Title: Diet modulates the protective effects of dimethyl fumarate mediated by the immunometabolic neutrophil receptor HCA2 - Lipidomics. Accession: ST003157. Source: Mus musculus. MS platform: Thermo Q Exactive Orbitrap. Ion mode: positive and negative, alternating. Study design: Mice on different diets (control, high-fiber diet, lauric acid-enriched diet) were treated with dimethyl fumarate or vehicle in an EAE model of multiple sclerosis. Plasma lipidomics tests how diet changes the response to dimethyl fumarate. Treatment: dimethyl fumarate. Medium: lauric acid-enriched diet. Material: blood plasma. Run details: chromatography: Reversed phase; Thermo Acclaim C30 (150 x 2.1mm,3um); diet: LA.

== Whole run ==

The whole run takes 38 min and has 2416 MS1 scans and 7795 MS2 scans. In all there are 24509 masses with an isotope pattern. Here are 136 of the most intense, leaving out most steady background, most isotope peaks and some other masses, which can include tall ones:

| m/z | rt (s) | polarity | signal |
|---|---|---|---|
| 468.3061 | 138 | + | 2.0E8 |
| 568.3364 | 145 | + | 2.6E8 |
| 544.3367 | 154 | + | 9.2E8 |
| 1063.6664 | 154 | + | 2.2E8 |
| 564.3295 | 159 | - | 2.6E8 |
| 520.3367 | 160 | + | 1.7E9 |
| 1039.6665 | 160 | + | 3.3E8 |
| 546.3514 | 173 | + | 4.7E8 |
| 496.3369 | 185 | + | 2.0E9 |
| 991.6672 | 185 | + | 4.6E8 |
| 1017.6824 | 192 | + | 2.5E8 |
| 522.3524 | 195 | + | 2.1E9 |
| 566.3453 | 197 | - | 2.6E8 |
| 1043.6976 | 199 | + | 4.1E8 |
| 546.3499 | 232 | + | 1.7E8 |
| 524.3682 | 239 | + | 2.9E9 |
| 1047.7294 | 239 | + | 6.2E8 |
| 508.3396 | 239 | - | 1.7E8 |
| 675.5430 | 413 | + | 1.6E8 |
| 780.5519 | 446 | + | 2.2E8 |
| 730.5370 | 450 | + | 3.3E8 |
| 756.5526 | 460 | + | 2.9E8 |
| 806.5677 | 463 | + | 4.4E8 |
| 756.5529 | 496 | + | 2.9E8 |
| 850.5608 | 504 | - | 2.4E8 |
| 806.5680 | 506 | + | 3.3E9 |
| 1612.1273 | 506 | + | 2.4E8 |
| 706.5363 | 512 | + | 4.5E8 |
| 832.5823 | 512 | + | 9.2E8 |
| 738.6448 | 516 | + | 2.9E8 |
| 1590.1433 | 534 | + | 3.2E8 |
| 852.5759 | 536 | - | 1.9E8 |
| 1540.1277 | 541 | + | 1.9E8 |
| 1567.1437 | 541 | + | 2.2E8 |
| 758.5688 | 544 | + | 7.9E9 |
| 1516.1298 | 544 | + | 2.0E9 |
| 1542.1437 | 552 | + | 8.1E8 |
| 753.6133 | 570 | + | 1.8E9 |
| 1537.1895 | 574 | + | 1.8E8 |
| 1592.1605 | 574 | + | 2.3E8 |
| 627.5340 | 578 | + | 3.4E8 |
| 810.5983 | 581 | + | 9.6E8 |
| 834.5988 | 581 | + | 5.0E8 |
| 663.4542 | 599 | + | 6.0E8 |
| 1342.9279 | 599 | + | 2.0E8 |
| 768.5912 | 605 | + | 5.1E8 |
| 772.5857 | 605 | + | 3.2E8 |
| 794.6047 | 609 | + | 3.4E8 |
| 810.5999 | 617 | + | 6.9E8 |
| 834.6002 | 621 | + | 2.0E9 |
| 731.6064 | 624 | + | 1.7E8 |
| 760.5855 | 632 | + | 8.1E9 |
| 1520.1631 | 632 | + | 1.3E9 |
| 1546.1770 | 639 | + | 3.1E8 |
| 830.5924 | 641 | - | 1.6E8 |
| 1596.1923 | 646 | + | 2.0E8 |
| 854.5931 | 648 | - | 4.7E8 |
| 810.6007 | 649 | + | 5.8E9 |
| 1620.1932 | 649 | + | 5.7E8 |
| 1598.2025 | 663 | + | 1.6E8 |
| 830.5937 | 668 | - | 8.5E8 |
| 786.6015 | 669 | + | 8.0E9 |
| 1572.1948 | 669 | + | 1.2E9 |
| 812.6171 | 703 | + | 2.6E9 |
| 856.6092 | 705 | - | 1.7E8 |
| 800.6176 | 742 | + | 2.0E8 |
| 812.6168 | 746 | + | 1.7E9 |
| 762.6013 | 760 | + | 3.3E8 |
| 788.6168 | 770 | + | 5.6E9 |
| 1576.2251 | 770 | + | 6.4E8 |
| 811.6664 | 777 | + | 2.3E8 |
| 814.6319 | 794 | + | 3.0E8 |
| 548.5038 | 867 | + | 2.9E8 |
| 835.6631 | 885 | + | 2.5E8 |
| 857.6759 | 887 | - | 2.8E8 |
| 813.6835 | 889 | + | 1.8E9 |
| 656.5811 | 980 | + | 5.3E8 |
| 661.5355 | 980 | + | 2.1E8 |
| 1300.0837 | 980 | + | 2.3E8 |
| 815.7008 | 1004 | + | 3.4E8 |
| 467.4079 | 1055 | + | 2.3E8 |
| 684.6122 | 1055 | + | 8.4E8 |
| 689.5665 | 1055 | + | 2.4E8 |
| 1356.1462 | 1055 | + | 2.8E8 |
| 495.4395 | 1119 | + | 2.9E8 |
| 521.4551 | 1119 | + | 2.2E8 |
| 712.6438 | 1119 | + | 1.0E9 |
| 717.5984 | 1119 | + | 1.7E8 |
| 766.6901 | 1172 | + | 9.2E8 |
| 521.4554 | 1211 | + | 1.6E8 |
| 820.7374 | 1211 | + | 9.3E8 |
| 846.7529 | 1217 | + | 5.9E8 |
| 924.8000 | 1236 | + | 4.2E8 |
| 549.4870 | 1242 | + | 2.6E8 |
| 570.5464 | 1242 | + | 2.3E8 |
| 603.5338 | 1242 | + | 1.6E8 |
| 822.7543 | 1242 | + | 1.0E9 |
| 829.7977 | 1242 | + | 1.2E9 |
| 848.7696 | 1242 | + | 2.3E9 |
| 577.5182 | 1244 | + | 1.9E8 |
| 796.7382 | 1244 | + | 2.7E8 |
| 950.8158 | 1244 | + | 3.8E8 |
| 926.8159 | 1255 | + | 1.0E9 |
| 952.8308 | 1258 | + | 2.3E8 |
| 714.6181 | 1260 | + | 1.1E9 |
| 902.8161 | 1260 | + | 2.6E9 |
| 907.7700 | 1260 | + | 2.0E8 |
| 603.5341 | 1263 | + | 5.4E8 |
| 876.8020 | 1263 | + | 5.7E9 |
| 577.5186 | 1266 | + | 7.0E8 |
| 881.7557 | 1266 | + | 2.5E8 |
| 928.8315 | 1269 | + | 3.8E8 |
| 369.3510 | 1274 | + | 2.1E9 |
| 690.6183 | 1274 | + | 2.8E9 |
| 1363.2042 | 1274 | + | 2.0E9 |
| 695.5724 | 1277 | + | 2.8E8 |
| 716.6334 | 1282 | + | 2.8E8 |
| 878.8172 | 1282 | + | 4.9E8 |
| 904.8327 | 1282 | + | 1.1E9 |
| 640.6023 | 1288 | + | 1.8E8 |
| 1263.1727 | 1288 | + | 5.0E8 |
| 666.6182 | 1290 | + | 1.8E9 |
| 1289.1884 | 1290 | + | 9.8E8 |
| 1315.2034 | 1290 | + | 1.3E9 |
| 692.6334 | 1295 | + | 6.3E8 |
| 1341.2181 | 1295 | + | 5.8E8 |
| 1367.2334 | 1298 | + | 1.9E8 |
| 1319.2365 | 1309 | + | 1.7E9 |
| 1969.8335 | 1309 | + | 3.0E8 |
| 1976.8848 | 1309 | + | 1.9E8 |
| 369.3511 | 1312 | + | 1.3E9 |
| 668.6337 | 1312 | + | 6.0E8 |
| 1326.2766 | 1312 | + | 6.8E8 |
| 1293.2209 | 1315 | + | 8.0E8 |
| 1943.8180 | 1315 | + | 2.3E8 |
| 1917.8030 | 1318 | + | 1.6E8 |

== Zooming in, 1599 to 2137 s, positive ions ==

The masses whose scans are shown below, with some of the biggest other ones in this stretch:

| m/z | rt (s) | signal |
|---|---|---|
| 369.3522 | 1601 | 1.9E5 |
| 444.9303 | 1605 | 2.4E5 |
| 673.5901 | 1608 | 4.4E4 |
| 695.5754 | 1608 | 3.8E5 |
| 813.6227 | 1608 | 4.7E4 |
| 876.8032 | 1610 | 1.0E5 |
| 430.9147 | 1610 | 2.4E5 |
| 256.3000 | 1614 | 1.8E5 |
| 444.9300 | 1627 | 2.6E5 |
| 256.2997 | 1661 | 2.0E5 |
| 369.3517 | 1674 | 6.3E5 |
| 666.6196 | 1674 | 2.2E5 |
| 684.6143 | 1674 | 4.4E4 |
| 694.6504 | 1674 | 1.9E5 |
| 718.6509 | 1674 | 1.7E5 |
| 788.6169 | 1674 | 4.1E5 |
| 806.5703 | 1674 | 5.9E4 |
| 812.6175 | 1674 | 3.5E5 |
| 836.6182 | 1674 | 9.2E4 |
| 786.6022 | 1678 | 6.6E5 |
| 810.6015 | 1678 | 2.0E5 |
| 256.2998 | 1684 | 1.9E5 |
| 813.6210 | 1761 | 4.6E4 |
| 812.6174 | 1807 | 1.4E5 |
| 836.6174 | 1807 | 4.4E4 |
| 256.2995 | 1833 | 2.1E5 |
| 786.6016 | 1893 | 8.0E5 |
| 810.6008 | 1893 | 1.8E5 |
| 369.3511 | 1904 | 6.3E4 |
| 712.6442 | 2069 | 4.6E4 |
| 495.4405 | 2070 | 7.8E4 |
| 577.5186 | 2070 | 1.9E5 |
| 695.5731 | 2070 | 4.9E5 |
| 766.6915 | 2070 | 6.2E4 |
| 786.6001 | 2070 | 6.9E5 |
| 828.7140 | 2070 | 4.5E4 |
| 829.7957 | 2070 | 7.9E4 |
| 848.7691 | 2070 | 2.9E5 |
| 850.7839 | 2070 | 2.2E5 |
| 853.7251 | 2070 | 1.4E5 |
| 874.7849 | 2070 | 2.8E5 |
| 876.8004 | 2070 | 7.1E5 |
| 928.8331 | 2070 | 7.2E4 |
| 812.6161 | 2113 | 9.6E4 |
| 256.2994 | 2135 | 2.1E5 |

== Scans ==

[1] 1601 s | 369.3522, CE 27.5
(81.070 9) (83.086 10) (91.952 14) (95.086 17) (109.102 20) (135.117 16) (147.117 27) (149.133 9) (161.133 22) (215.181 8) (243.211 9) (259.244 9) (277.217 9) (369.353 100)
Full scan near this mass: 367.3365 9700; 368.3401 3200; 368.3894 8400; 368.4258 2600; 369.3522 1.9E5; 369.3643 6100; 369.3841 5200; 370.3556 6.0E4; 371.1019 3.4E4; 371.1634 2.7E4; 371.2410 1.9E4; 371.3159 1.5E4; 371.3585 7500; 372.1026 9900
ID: Ion formula C27H45+; adduct and structure open. Estimated probability 1.00. Likely class: Steroids and steroid derivatives.
Fragment ions:
  81.070 = C6H9+
  83.086 = C6H11+
  95.086 = C7H11+
  109.102 = C8H13+
  135.117 = C10H15+
  147.117 = C11H15+
  149.133 = C11H17+
  161.133 = C12H17+
  215.181 = C16H23+ loss of C11H22
  243.211 = C18H27+ loss of C9H18
  259.244 = C19H31+ loss of C8H14
  369.353 = C27H45+ (precursor)
Ranked candidates:
  Cholestan-3-One, CC(C)CCCC(C)C1CCC2C3CCC4CC(=O)CCC4(C)C3CCC12C as [M+H-H2O]+ (0.14)
  5-beta-cholestan-3-beta,6-beta-diol, CC(C)CCCC(C)C1CCC2C3CC(O)C4CC(O)CCC4(C)C3CCC12C as [M+H-2H2O]+ (0.05)
  CC(C)CCCC(C)C1CCC2C3CCC4CC(O)CC(O)C4(C)C3CCC12C as [M+H-2H2O]+ (0.05)
  5alpha-Hydroxycholesterol, CC(C)CCCC(C)C1CCC2C3CCC4(O)CC(O)CCC4(C)C3CCC12C as [M+H-2H2O]+ (0.03)
  5beta-cholestane-3alpha,7alpha-diol, CC(C)CCCC(C)C1CCC2C3C(O)CC4CC(O)CCC4(C)C3CCC12C as [M+H-2H2O]+ (0.03)
  none of these (0.70)

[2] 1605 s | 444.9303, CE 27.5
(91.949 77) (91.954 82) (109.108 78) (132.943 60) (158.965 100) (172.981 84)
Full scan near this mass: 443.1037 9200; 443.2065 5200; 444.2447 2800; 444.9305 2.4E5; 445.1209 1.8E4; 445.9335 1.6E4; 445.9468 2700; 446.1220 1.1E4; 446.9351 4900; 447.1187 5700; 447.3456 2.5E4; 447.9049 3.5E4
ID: Likely inorganic or metal-containing ion. Estimated probability 0.80.

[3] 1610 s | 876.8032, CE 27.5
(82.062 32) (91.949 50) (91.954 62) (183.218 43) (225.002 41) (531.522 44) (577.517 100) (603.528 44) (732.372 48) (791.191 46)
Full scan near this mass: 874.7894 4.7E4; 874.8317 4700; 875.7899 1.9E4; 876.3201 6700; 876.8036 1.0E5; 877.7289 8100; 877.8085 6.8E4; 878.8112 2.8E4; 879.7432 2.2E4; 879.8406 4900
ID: Best ion formula, uncertain: C55H106NO6+. Some main peaks are unassigned, so the spectrum may be mixed.

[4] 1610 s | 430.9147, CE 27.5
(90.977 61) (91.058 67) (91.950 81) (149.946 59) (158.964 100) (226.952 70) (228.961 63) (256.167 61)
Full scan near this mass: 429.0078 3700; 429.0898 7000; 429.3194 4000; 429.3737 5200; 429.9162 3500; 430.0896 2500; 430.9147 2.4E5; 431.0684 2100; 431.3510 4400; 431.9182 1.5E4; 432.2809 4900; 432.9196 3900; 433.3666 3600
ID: Likely salt cluster ion. Estimated probability 0.80.

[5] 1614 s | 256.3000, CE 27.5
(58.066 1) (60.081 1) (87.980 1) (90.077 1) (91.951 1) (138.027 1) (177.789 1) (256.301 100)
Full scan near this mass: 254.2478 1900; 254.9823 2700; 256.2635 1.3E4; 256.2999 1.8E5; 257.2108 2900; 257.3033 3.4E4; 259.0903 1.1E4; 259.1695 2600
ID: Ion formula C17H38N+; adduct and structure open. A better scan would help confirm this.

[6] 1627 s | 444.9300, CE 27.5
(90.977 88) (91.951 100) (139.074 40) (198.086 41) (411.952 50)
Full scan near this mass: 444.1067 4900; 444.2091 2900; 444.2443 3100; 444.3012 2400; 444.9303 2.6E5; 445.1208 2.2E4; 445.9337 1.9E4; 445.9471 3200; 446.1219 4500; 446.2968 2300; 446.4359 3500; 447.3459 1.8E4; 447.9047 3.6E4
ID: Likely inorganic or metal-containing ion. Estimated probability 0.65.

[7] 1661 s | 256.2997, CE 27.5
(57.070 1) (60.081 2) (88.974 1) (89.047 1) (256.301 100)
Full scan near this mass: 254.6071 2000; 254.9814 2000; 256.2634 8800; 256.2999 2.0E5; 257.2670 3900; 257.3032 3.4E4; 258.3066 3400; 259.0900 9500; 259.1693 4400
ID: Ion formula C17H38N+; adduct and structure open. Estimated probability 1.00. Likely class: Organonitrogen compounds.
Fragment ions:
  57.070 = C4H9+ loss of C13H29N
  60.081 = C3H10N+ loss of C14H28
  256.301 = C17H38N+ (precursor)

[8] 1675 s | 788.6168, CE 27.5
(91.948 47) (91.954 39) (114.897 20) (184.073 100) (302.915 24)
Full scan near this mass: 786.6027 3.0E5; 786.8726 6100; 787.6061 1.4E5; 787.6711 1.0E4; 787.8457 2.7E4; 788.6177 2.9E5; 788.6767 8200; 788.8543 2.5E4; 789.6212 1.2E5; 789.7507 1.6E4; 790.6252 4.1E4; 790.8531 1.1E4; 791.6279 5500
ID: Fragments are those of a phosphatidylcholine. Mass fits PC 36:1, C44H86NO8P, as [M+H]+.
Fragment ions:
  184.073 = C5H15NO4P+

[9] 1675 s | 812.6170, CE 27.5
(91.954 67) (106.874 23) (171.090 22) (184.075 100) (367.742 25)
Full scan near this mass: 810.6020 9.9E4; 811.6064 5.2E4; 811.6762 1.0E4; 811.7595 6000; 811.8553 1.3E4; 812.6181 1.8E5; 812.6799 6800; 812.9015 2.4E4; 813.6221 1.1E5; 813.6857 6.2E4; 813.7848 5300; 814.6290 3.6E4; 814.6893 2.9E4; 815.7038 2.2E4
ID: Level 3: PC 38:3 | C46H86NO8P | [M+H]+.

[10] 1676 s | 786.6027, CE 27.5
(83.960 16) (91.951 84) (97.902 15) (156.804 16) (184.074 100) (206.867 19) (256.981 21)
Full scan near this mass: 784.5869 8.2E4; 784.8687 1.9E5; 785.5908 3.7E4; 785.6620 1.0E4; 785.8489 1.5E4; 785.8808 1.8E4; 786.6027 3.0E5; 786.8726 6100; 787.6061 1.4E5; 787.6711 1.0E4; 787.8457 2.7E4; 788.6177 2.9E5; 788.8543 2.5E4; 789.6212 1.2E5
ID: Fragments are those of a phosphatidylcholine. Mass fits PC 36:2, C44H84NO8P, as [M+H]+.
Fragment ions:
  184.074 = C5H15NO4P+

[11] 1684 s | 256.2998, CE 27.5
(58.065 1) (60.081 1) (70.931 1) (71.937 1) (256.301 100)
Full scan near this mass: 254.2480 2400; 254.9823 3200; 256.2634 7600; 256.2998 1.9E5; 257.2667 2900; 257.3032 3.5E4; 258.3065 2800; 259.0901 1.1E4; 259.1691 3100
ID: Ion formula C17H38N+; adduct and structure open. Estimated probability 1.00. Likely class: Organonitrogen compounds.
Fragment ions:
  58.065 = C3H8N+ loss of C14H30
  60.081 = C3H10N+ loss of C14H28
  256.301 = C17H38N+ (precursor)

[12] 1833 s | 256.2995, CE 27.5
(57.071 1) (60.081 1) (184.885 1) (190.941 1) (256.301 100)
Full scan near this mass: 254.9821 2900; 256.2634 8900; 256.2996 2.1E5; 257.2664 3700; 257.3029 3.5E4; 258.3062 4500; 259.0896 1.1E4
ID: Ion formula C17H38N+; adduct and structure open. Estimated probability 1.00. Likely class: Organonitrogen compounds.
Fragment ions:
  57.071 = C4H9+ loss of C13H29N
  60.081 = C3H10N+ loss of C14H28
  256.301 = C17H38N+ (precursor)

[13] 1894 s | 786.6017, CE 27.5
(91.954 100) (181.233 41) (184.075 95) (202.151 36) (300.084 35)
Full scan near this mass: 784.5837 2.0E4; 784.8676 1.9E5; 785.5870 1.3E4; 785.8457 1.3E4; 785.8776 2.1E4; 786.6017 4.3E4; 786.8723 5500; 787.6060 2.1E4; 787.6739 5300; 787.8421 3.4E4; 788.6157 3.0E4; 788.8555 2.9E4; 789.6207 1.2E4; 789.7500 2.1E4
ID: [M+H]+ of PC 36:2, C44H84NO8P (rule-based lipid annotation). Sum composition; the individual chains are not resolved.
Fragment ions:
  300.084 = C9H19NO8P+

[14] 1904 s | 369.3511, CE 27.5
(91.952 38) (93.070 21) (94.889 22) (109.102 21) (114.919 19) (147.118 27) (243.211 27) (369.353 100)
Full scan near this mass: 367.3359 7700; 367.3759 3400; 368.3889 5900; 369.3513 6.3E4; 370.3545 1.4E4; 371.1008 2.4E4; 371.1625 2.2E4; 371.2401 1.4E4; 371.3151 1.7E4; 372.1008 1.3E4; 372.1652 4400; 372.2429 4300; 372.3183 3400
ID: Ion formula C27H45+; adduct and structure open. Estimated probability 0.98. Likely class: Steroids and steroid derivatives. A better scan would help confirm this.
Fragment ions:
  93.070 = C7H9+
  109.102 = C8H13+
  147.118 = C11H15+
  243.211 = C18H27+ loss of C9H18
  369.353 = C27H45+ (precursor)

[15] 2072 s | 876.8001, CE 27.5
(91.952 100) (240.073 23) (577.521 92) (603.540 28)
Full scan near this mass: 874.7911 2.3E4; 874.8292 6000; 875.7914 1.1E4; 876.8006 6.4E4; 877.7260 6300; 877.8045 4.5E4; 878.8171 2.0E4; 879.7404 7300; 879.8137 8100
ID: Best ion formula, uncertain: C55H106NO6+. Some main peaks are unassigned, so the spectrum may be mixed.

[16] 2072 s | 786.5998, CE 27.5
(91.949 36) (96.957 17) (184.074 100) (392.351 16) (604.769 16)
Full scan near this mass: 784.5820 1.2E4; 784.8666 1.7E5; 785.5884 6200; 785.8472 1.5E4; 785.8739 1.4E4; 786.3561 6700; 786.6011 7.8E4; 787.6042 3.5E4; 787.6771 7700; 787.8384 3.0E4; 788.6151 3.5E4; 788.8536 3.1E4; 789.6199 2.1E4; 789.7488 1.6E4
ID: phosphatidylcholine; PC 36:2; C44H84NO8P; [M+H]+.
Fragment ions:
  184.074 = C5H15NO4P+
  392.351 = C25H46NO2+

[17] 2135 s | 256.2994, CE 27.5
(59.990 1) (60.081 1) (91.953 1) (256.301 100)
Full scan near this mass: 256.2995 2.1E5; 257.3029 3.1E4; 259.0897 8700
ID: Ion formula C17H38N+; adduct and structure open. Estimated probability 1.00. Likely class: Organonitrogen compounds.
Fragment ions:
  60.081 = C3H10N+ loss of C14H28
  256.301 = C17H38N+ (precursor)

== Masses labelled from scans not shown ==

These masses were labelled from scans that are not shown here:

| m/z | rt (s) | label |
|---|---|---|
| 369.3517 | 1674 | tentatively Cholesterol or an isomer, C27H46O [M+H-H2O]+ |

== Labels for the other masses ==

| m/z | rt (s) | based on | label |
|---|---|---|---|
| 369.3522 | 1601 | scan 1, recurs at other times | C27H45+ (perhaps background, or a peak's tail) |
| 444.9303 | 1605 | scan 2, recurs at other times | probably an inorganic or metal-containing ion (perhaps background, or a peak's tail) |
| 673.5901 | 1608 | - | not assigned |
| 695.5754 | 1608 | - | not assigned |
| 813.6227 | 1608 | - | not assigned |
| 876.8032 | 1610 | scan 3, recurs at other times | tentatively C55H106NO6+ (the spectrum may be mixed) (perhaps background, or a peak's tail) |
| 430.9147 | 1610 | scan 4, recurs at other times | probably a salt cluster ion (perhaps background, or a peak's tail) |
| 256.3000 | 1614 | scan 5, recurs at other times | probably C17H38N+ (perhaps background, or a peak's tail) |
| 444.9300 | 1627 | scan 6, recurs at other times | probably an inorganic or metal-containing ion (perhaps background, or a peak's tail) |
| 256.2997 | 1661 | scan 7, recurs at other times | C17H38N+ (perhaps background, or a peak's tail) |
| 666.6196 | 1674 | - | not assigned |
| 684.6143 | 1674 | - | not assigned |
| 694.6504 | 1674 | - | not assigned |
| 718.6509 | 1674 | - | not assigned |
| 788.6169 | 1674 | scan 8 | PC 36:1, C44H86NO8P [M+H]+ |
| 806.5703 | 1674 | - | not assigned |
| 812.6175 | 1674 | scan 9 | PC 38:3, C46H86NO8P [M+H]+ |
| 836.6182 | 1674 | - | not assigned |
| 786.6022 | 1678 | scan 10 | PC 36:2, C44H84NO8P [M+H]+ |
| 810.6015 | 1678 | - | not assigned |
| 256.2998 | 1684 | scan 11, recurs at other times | C17H38N+ (perhaps background, or a peak's tail) |
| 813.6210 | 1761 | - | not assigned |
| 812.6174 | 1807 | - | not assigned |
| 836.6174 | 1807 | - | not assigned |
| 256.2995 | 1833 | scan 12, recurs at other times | C17H38N+ (perhaps background, or a peak's tail) |
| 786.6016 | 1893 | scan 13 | PC 36:2, C44H84NO8P [M+H]+ |
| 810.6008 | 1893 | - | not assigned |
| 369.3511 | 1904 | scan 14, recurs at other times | probably C27H45+ (perhaps background, or a peak's tail) |
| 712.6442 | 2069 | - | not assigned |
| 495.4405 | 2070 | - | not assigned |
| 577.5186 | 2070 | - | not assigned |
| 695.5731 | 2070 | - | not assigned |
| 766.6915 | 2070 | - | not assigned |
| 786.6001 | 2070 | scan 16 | PC 36:2, C44H84NO8P [M+H]+ |
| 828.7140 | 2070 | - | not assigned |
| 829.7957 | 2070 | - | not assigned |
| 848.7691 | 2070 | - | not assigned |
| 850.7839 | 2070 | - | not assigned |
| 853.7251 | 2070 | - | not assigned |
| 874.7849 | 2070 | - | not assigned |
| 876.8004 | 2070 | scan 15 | tentatively C55H106NO6+ (the spectrum may be mixed) |
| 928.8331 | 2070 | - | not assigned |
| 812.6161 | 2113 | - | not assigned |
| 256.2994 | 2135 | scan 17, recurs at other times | C17H38N+ (perhaps background, or a peak's tail) |